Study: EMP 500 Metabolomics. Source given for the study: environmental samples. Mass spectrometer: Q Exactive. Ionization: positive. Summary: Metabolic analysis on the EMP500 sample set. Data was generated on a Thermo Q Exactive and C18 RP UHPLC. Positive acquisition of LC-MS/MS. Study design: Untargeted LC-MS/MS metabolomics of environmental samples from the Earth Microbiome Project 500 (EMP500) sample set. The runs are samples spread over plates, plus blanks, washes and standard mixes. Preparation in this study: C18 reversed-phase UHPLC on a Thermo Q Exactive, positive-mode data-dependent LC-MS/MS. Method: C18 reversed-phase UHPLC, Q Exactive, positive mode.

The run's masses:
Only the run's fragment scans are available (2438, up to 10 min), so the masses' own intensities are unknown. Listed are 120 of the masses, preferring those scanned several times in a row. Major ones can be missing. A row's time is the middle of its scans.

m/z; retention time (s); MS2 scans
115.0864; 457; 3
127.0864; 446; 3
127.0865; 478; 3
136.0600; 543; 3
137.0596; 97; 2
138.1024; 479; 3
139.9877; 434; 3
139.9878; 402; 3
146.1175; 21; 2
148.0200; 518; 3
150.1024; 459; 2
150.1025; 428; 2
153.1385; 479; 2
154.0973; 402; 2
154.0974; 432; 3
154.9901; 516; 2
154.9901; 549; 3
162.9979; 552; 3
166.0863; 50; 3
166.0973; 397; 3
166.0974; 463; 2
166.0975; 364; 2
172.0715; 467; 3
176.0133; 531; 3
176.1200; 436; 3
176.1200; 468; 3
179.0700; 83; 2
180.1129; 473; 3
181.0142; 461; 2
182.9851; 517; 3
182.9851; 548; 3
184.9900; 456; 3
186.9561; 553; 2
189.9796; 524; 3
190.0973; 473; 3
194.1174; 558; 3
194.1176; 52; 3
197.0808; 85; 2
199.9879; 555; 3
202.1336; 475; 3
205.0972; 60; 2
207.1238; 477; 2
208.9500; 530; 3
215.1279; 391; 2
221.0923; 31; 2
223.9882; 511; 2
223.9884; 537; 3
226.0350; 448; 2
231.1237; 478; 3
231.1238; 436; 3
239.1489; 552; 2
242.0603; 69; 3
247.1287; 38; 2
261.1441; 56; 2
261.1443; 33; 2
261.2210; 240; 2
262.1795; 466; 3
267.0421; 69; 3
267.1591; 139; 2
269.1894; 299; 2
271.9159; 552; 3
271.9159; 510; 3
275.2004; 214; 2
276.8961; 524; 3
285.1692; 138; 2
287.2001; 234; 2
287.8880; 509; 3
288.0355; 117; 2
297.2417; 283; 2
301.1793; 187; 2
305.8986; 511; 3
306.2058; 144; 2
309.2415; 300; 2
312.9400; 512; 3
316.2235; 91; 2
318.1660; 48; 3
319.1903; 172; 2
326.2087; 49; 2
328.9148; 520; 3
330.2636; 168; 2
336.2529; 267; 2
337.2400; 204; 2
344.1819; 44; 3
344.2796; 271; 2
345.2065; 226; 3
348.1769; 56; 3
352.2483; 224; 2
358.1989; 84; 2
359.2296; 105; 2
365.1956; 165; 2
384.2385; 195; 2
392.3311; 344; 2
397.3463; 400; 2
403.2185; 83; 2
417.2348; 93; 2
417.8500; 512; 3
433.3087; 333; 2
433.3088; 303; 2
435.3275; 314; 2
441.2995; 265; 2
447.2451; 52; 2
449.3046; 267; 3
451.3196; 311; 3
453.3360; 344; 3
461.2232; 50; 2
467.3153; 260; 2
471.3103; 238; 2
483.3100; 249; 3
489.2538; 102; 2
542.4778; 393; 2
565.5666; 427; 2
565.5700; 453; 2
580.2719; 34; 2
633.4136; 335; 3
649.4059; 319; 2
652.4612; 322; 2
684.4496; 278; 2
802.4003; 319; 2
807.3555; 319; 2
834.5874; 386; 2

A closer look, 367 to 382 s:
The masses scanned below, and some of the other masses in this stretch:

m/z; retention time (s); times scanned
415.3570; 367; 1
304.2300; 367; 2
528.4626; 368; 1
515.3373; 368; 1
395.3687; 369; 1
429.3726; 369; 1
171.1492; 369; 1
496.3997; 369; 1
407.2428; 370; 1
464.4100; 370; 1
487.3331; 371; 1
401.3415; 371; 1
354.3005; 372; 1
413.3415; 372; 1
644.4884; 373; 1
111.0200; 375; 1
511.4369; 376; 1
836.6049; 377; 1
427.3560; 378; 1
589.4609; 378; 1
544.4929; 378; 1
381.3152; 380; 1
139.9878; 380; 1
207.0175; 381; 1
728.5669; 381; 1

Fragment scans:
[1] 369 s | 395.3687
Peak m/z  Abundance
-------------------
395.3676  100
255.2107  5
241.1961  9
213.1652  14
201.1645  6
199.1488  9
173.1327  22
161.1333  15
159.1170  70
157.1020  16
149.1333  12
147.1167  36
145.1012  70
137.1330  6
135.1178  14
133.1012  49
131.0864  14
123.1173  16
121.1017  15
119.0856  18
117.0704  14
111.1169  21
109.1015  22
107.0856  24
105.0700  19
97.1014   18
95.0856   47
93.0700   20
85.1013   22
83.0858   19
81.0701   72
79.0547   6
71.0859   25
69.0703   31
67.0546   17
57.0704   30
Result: C29H47+; most likely C29H50O2 as [M+H-2H2O]+. No structure assigned. Estimated probability 0.86. Likely class: Steroids and steroid derivatives.
Assigned peaks:
- 395.3676 C29H47+ precursor
- 255.2107 C19H27+
- 241.1961 C18H25+
- 201.1645 C15H21+
- 199.1488 C15H19+
- 173.1327 C13H17+
- 161.1333 C12H17+
- 157.1020 C12H13+
- 149.1333 C11H17+
- 137.1330 C10H17+
- 131.0864 C10H11+
- 123.1173 C9H15+
- 119.0856 C9H11+
- 117.0704 C9H9+
- 111.1169 C8H15+
- 109.1015 C8H13+
- 107.0856 C8H11+
- 105.0700 C8H9+
- 97.1014 C7H13+
- 95.0856 C7H11+
- 93.0700 C7H9+
- 85.1013 C6H13+
- 83.0858 C6H11+
- 81.0701 C6H9+
- 79.0547 C6H7+
- 71.0859 C5H11+
- 69.0703 C5H9+
- 67.0546 C5H7+
- 57.0704 C4H9+

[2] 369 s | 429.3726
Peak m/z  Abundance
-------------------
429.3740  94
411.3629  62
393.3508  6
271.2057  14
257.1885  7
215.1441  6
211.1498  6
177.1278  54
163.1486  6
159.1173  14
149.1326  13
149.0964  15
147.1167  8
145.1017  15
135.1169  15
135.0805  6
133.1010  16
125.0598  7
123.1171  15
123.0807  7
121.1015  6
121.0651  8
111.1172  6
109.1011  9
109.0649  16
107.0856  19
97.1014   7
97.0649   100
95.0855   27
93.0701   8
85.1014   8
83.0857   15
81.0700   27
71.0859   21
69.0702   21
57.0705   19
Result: The ion is C29H49O2+. Estimated probability 1.00. Likely class: Steroids and steroid derivatives.
Assigned peaks:
- 429.3740 C29H49O2+ precursor
- 411.3629 C29H47O+ (H2O lost)
- 393.3508 C29H45+ (2 H2O lost)
- 271.2057 C19H27O+
- 215.1441 C15H19O+
- 177.1278 C12H17O+
- 163.1486 C12H19+
- 149.1326 C11H17+
- 149.0964 C10H13O+
- 135.0805 C9H11O+
- 125.0598 C7H9O2+
- 123.1171 C9H15+
- 123.0807 C8H11O+
- 121.0651 C8H9O+
- 111.1172 C8H15+
- 109.1011 C8H13+
- 109.0649 C7H9O+
- 107.0856 C8H11+
- 97.1014 C7H13+
- 97.0649 C6H9O+
- 95.0855 C7H11+
- 93.0701 C7H9+
- 85.1014 C6H13+
- 83.0857 C6H11+
- 81.0700 C6H9+
- 71.0859 C5H11+
- 69.0702 C5H9+
- 57.0705 C4H9+

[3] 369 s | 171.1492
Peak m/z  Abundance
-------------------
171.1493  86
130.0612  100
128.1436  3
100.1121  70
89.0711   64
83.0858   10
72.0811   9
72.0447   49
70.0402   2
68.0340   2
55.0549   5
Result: C9H19N2O+; most likely C9H18N2O as [M+H]+. No structure assigned. Estimated probability 0.93.
Assigned peaks:
- 171.1493 C9H19N2O+ precursor
- 100.1121 C6H14N+ (C3H5NO lost)
- 89.0711 C3H9N2O+ (C6H10 lost)
- 83.0858 C6H11+ (C3H8N2O lost)
- 72.0811 C4H10N+ (C5H9NO lost)
- 72.0447 C3H6NO+ (C6H13N lost)
- 55.0549 C4H7+

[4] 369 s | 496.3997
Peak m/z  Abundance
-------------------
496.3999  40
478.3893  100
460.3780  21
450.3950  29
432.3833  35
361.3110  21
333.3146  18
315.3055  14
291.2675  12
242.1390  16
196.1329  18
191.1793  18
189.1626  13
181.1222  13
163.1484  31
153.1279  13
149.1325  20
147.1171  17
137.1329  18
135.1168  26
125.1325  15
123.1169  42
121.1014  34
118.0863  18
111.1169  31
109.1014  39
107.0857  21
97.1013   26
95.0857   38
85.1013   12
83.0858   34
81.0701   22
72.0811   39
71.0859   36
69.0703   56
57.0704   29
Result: C29H54NO5+; most likely C29H53NO5 as [M+H]+. No structure assigned. Estimated probability 0.89.
Assigned peaks:
- 496.3999 C29H54NO5+ precursor
- 478.3893 C29H52NO4+ (H2O lost)
- 460.3780 C29H50NO3+ (2 H2O lost)
- 450.3950 C28H52NO3+ (CH2O2 lost)
- 432.3833 C28H50NO2+ (CH2O2 + H2O lost)
- 361.3110 C24H41O2+
- 333.3146 C23H41O+
- 315.3055 C23H39+
- 291.2675 C20H35O+
- 242.1390 C12H20NO4+
- 196.1329 C11H18NO2+
- 191.1793 C14H23+
- 181.1222 C11H17O2+
- 163.1484 C12H19+
- 153.1279 C10H17O+
- 149.1325 C11H17+
- 137.1329 C10H17+
- 125.1325 C9H17+
- 123.1169 C9H15+
- 118.0863 C5H12NO2+
- 111.1169 C8H15+
- 109.1014 C8H13+
- 107.0857 C8H11+
- 97.1013 C7H13+
- 95.0857 C7H11+
- 85.1013 C6H13+
- 83.0858 C6H11+
- 81.0701 C6H9+
- 72.0811 C4H10N+
- 71.0859 C5H11+
- 69.0703 C5H9+
- 57.0704 C4H9+

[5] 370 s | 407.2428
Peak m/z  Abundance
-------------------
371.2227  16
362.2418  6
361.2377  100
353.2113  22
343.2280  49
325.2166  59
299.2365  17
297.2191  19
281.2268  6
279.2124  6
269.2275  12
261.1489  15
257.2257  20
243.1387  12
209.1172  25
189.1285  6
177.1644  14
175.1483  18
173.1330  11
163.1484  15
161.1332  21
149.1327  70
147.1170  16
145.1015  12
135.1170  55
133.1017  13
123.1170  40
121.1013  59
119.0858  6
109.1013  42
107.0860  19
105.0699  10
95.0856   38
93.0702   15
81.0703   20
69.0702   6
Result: C23H35O6+; most likely C23H34O6 as [M+H]+. No structure assigned. Estimated probability 0.90.
Assigned peaks:
- 371.2227 C23H31O4+ (2 H2O lost)
- 361.2377 C22H33O4+ (CH2O2 lost)
- 353.2113 C23H29O3+ (3 H2O lost)
- 343.2280 C22H31O3+ (CH2O2 + H2O lost)
- 325.2166 C22H29O2+
- 299.2365 C21H31O+
- 281.2268 C21H29+
- 279.2124 C21H27+
- 269.2275 C20H29+
- 261.1489 C16H21O3+
- 257.2257 C19H29+
- 243.1387 C16H19O2+
- 209.1172 C12H17O3+
- 189.1285 C13H17O+
- 177.1644 C13H21+
- 175.1483 C13H19+
- 173.1330 C13H17+
- 163.1484 C12H19+
- 161.1332 C12H17+
- 149.1327 C11H17+
- 123.1170 C9H15+
- 119.0858 C9H11+
- 109.1013 C8H13+
- 107.0860 C8H11+
- 105.0699 C8H9+
- 95.0856 C7H11+
- 93.0702 C7H9+
- 81.0703 C6H9+
- 69.0702 C5H9+

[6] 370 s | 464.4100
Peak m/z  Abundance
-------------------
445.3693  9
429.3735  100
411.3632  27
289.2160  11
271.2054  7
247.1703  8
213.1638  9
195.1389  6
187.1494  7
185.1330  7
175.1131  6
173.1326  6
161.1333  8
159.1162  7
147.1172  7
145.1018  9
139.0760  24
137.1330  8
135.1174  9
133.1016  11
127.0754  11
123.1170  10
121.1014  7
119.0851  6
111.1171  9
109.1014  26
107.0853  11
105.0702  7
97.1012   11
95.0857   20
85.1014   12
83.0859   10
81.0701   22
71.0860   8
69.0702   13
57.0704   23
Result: Tentative composition C29H54NO3+. Estimated probability 0.66.
Ranked candidates for C29H50O3 [M+NH4]+:
- 0.10 Tocopherylquinone, CC1=C(C)C(=O)C(CCC(C)(O)CCCC(C)CCCC(C)CCCC(C)C)=C(C)C1=O
- 0.90 none of these
Assigned peaks:
- 429.3735 C29H49O2+ (H2O + NH3 lost)
- 411.3632 C29H47O+ (2 H2O + NH3 lost)
- 247.1703 C16H23O2+
- 213.1638 C16H21+
- 195.1389 C12H19O2+
- 185.1330 C14H17+
- 173.1326 C13H17+
- 161.1333 C12H17+
- 139.0760 C8H11O2+
- 137.1330 C10H17+
- 127.0754 C7H11O2+
- 123.1170 C9H15+
- 119.0851 C9H11+
- 111.1171 C8H15+
- 109.1014 C8H13+
- 107.0853 C8H11+
- 105.0702 C8H9+
- 97.1012 C7H13+
- 95.0857 C7H11+
- 85.1014 C6H13+
- 83.0859 C6H11+
- 81.0701 C6H9+
- 71.0860 C5H11+
- 69.0702 C5H9+
- 57.0704 C4H9+

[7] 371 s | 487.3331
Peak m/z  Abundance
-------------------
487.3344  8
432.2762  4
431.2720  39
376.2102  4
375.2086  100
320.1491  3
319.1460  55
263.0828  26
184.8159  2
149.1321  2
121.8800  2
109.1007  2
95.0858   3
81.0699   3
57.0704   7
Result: C30H48O3P+; most likely C30H47O3P as [M+H]+. No structure assigned. Estimated probability 0.97. Likely class: Benzene and substituted derivatives.
Ranked candidates for C30H47O3P [M+H]+:
- 0.08 CCP(=O)(Oc1ccc(C(C)(C)C)cc1C(C)(C)C)Oc1ccc(C(C)(C)C)cc1C(C)(C)C (in silico)
- 0.06 bis(2,4-ditert-butyl-6-methylphenyl) hydrogen phosphite, Cc1cc(C(C)(C)C)cc(C(C)(C)C)c1OP(O)Oc1c(C)cc(C(C)(C)C)cc1C(C)(C)C
- 0.04 bis(2,4-ditert-butylphenyl) ethyl phosphite, CCOP(Oc1ccc(C(C)(C)C)cc1C(C)(C)C)Oc1ccc(C(C)(C)C)cc1C(C)(C)C
- 0.04 bis(2,6-ditert-butyl-4-methylphenyl) hydrogen phosphite, Cc1cc(C(C)(C)C)c(OP(O)Oc2c(C(C)(C)C)cc(C)cc2C(C)(C)C)c(C(C)(C)C)c1
- 0.78 none of these
Assigned peaks:
- 487.3344 C30H48O3P+ precursor
- 431.2720 C26H40O3P+ (C4H8 lost)
- 375.2086 C22H32O3P+
- 319.1460 C18H24O3P+
- 263.0828 C14H16O3P+
- 57.0704 C4H9+

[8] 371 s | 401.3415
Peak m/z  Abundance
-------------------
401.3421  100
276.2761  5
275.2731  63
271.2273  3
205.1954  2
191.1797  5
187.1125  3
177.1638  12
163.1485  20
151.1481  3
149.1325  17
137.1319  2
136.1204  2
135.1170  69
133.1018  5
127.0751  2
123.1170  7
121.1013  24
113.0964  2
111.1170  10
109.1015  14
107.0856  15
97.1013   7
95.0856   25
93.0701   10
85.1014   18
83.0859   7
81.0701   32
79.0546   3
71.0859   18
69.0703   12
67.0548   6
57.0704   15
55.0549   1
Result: The ion is C27H45O2+. Estimated probability 1.00.
Assigned peaks:
- 401.3421 C27H45O2+ precursor
- 275.2731 C20H35+
- 191.1797 C14H23+
- 177.1638 C13H21+
- 163.1485 C12H19+
- 149.1325 C11H17+
- 123.1170 C9H15+
- 111.1170 C8H15+
- 109.1015 C8H13+
- 107.0856 C8H11+
- 97.1013 C7H13+
- 95.0856 C7H11+
- 93.0701 C7H9+
- 85.1014 C6H13+
- 83.0859 C6H11+
- 81.0701 C6H9+
- 79.0546 C6H7+
- 71.0859 C5H11+
- 69.0703 C5H9+
- 67.0548 C5H7+
- 57.0704 C4H9+

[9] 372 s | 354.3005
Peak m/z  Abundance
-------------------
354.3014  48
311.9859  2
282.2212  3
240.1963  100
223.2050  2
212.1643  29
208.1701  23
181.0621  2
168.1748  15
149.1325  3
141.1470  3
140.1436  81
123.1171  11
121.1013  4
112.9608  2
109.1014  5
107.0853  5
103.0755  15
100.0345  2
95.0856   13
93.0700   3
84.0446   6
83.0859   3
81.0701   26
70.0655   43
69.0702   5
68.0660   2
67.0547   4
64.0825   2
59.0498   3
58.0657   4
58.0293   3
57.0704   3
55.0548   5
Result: Tentative composition C21H40NO3+. Estimated probability 0.84.
Assigned peaks:
- 354.3014 C21H40NO3+ precursor
- 240.1963 C14H26NO2+
- 212.1643 C12H22NO2+
- 208.1701 C13H22NO+
- 168.1748 C11H22N+
- 140.1436 C9H18N+
- 123.1171 C9H15+
- 109.1014 C8H13+
- 107.0853 C8H11+
- 103.0755 C5H11O2+
- 95.0856 C7H11+
- 84.0446 C4H6NO+
- 81.0701 C6H9+
- 70.0655 C4H8N+
- 69.0702 C5H9+
- 67.0547 C5H7+
- 58.0657 C3H8N+
- 55.0548 C4H7+

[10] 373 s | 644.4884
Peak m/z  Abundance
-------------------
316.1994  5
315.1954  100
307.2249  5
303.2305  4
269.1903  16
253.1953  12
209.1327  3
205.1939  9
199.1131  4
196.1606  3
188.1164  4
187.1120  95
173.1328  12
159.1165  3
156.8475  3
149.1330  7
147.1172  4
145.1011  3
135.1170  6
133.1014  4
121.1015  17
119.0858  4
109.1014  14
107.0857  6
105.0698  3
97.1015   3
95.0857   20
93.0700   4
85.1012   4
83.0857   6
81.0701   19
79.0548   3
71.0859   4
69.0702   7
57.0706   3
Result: Tentative formulas, best first: C39H66NO6+, score 0.73. Assuming C39H66NO6+: fragment formulas: 315.1954 C20H27O3+, 303.2305 C20H31O2+, 269.1903 C19H25O+, 253.1953 C19H25+, 187.1120 C13H15O+, 173.1328 C13H17+, 149.1330 C11H17+, 109.1014 C8H13+, 107.0857 C8H11+, 95.0857 C7H11+, 93.0700 C7H9+, 83.0857 C6H11+, 81.0701 C6H9+, 69.0702 C5H9+.

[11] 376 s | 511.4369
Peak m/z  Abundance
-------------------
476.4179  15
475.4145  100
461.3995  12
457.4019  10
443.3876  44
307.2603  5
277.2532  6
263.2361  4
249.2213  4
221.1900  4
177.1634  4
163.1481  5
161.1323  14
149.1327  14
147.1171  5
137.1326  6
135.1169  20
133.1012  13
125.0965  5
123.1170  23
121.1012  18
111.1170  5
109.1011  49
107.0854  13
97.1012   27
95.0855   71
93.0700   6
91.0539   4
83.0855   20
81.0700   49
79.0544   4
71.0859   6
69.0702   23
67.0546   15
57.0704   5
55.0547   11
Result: Tentative formulas, best first: C31H59O5+, score 0.70. If right, neutral C31H58O5, [M+H]+. Assuming C31H59O5+: assigned product ions: 475.4145 C31H55O3+, 461.3995 C30H53O3+, 457.4019 C31H53O2+, 443.3876 C30H51O2+, 277.2532 C19H33O+, 263.2361 C18H31O+, 249.2213 C17H29O+, 221.1900 C15H25O+, 177.1634 C13H21+, 163.1481 C12H19+, 161.1323 C12H17+, 149.1327 C11H17+, 137.1326 C10H17+, 125.0965 C8H13O+, 123.1170 C9H15+, 111.1170 C8H15+, 109.1011 C8H13+, 107.0854 C8H11+, 97.1012 C7H13+, 95.0855 C7H11+, 93.0700 C7H9+, 91.0539 C7H7+, 83.0855 C6H11+, 81.0700 C6H9+, 79.0544 C6H7+, 71.0859 C5H11+, 69.0702 C5H9+, 67.0546 C5H7+, 57.0704 C4H9+, 55.0547 C4H7+.

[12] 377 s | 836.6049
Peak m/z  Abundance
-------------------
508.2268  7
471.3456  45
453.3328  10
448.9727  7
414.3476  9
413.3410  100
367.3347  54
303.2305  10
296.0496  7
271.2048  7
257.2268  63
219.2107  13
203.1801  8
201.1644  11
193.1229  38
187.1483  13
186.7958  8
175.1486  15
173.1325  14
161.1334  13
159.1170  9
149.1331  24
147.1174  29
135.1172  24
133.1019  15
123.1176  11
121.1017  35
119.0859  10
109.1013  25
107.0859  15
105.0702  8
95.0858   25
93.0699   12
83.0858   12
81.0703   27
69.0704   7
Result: By mass alone: 173.1325 C13H17+, 161.1334 C12H17+, 149.1331 C11H17+, 123.1176 C9H15+, 119.0859 C9H11+, 109.1013 C8H13+, 107.0859 C8H11+, 105.0702 C8H9+, 95.0858 C7H11+, 93.0699 C7H9+, 83.0858 C6H11+, 81.0703 C6H9+, 69.0704 C5H9+.

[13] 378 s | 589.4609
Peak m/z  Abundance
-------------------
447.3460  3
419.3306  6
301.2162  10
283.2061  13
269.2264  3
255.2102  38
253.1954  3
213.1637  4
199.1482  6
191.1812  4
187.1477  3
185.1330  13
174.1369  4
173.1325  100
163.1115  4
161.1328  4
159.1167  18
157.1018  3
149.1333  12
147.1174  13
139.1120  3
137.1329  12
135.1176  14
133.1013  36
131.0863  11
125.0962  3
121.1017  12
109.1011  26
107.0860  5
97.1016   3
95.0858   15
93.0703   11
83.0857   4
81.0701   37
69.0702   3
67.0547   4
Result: C40H61O3+; most likely C40H60O3 as [M+H]+. No structure assigned. Estimated probability 0.79.
Ranked candidates for C40H60O3 [M+H]+:
- 0.15 CC(C)c1ccc2c(c1)CCC1C(C)(C(=O)OCC3(O)CC45CCC6C(C)(C)CCCC6(C)C4CCC3C5)CCCC21C (in silico)
- 0.85 none of these
Assigned peaks:
- 419.3306 C30H43O+
- 301.2162 C20H29O2+
- 283.2061 C20H27O+
- 255.2102 C19H27+
- 213.1637 C16H21+
- 199.1482 C15H19+
- 185.1330 C14H17+
- 173.1325 C13H17+
- 163.1115 C11H15O+
- 161.1328 C12H17+
- 149.1333 C11H17+
- 137.1329 C10H17+
- 131.0863 C10H11+
- 109.1011 C8H13+
- 107.0860 C8H11+
- 95.0858 C7H11+
- 93.0703 C7H9+
- 81.0701 C6H9+
- 67.0547 C5H7+

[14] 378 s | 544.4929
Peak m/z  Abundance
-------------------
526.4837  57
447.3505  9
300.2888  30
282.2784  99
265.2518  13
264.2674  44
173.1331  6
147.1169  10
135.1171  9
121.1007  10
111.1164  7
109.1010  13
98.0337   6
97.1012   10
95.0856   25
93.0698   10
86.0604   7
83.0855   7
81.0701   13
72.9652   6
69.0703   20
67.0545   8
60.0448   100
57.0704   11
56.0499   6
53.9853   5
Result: Tentatively the lipid Cer 32:0;O4 (C32H65NO5, [M+H]+). Estimated probability 0.57.
Assigned peaks:
- 526.4837 C32H64NO4+ (H2O lost)
- 300.2888 C18H38NO2+
- 282.2784 C18H36NO+
- 265.2518 C18H33O+
- 264.2674 C18H34N+
- 173.1331 C13H17+
- 111.1164 C8H15+
- 109.1010 C8H13+
- 97.1012 C7H13+
- 95.0856 C7H11+
- 93.0698 C7H9+
- 86.0604 C4H8NO+
- 83.0855 C6H11+
- 81.0701 C6H9+
- 69.0703 C5H9+
- 67.0545 C5H7+
- 60.0448 C2H6NO+
- 57.0704 C4H9+
- 56.0499 C3H6N+

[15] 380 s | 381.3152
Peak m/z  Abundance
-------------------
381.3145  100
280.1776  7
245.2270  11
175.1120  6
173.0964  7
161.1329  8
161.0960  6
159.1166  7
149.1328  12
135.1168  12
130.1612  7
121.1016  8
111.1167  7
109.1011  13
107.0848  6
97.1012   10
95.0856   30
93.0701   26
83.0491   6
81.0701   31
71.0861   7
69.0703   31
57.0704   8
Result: Tentative composition C27H41O+. Estimated probability 0.70.
Ranked candidates:
- 0.13 CC(C)CCCC(C)C1CCC2C3C=CC4=CC(=O)C=CC4(C)C3CCC12C as [M+H]+
- 0.10 Secalciferol, C=C1CCC(O)CC1=CC=C1CCCC2(C)C1CCC2C(C)CCC(O)C(C)(C)O as [M+H-2H2O]+
- 0.03 CC(C)CCCC(C)C1CCC2C3=CCC4=CC(=O)C=CC4(C)C3CCC21C as [M+H]+
- 0.03 CC(C)=CCCC(C)=CCCC(C)=CCCC(C)=CCOCc1ccccc1 as [M+H]+
- 0.71 none of these
Assigned peaks:
- 381.3145 C27H41O+ precursor
- 245.2270 C18H29+
- 175.1120 C12H15O+
- 173.0964 C12H13O+
- 161.1329 C12H17+
- 161.0960 C11H13O+
- 149.1328 C11H17+
- 111.1167 C8H15+
- 109.1011 C8H13+
- 107.0848 C8H11+
- 97.1012 C7H13+
- 95.0856 C7H11+
- 93.0701 C7H9+
- 83.0491 C5H7O+
- 81.0701 C6H9+
- 71.0861 C5H11+
- 69.0703 C5H9+
- 57.0704 C4H9+

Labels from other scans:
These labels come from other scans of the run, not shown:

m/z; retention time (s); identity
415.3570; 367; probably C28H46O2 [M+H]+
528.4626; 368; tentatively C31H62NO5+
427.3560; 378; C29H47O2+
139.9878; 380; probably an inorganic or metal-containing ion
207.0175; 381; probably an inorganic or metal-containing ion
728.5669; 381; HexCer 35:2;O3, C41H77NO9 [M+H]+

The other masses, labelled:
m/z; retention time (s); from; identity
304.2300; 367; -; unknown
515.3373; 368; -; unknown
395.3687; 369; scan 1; probably C29H50O2 [M+H-2H2O]+
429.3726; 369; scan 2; C29H49O2+
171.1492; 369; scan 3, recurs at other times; probably C9H18N2O [M+H]+ (perhaps background, or a peak's tail)
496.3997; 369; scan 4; probably C29H53NO5 [M+H]+
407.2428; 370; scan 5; probably C23H34O6 [M+H]+
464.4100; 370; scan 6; tentatively C29H54NO3+
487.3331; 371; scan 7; probably C30H47O3P [M+H]+
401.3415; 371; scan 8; C27H45O2+
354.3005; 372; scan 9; tentatively C21H40NO3+
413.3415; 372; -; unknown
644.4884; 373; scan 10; unknown
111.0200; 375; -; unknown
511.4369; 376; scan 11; unknown
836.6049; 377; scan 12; unknown
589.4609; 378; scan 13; probably C40H60O3 [M+H]+
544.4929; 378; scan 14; tentatively Cer 32:0;O4, C32H65NO5 [M+H]+
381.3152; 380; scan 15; tentatively C27H41O+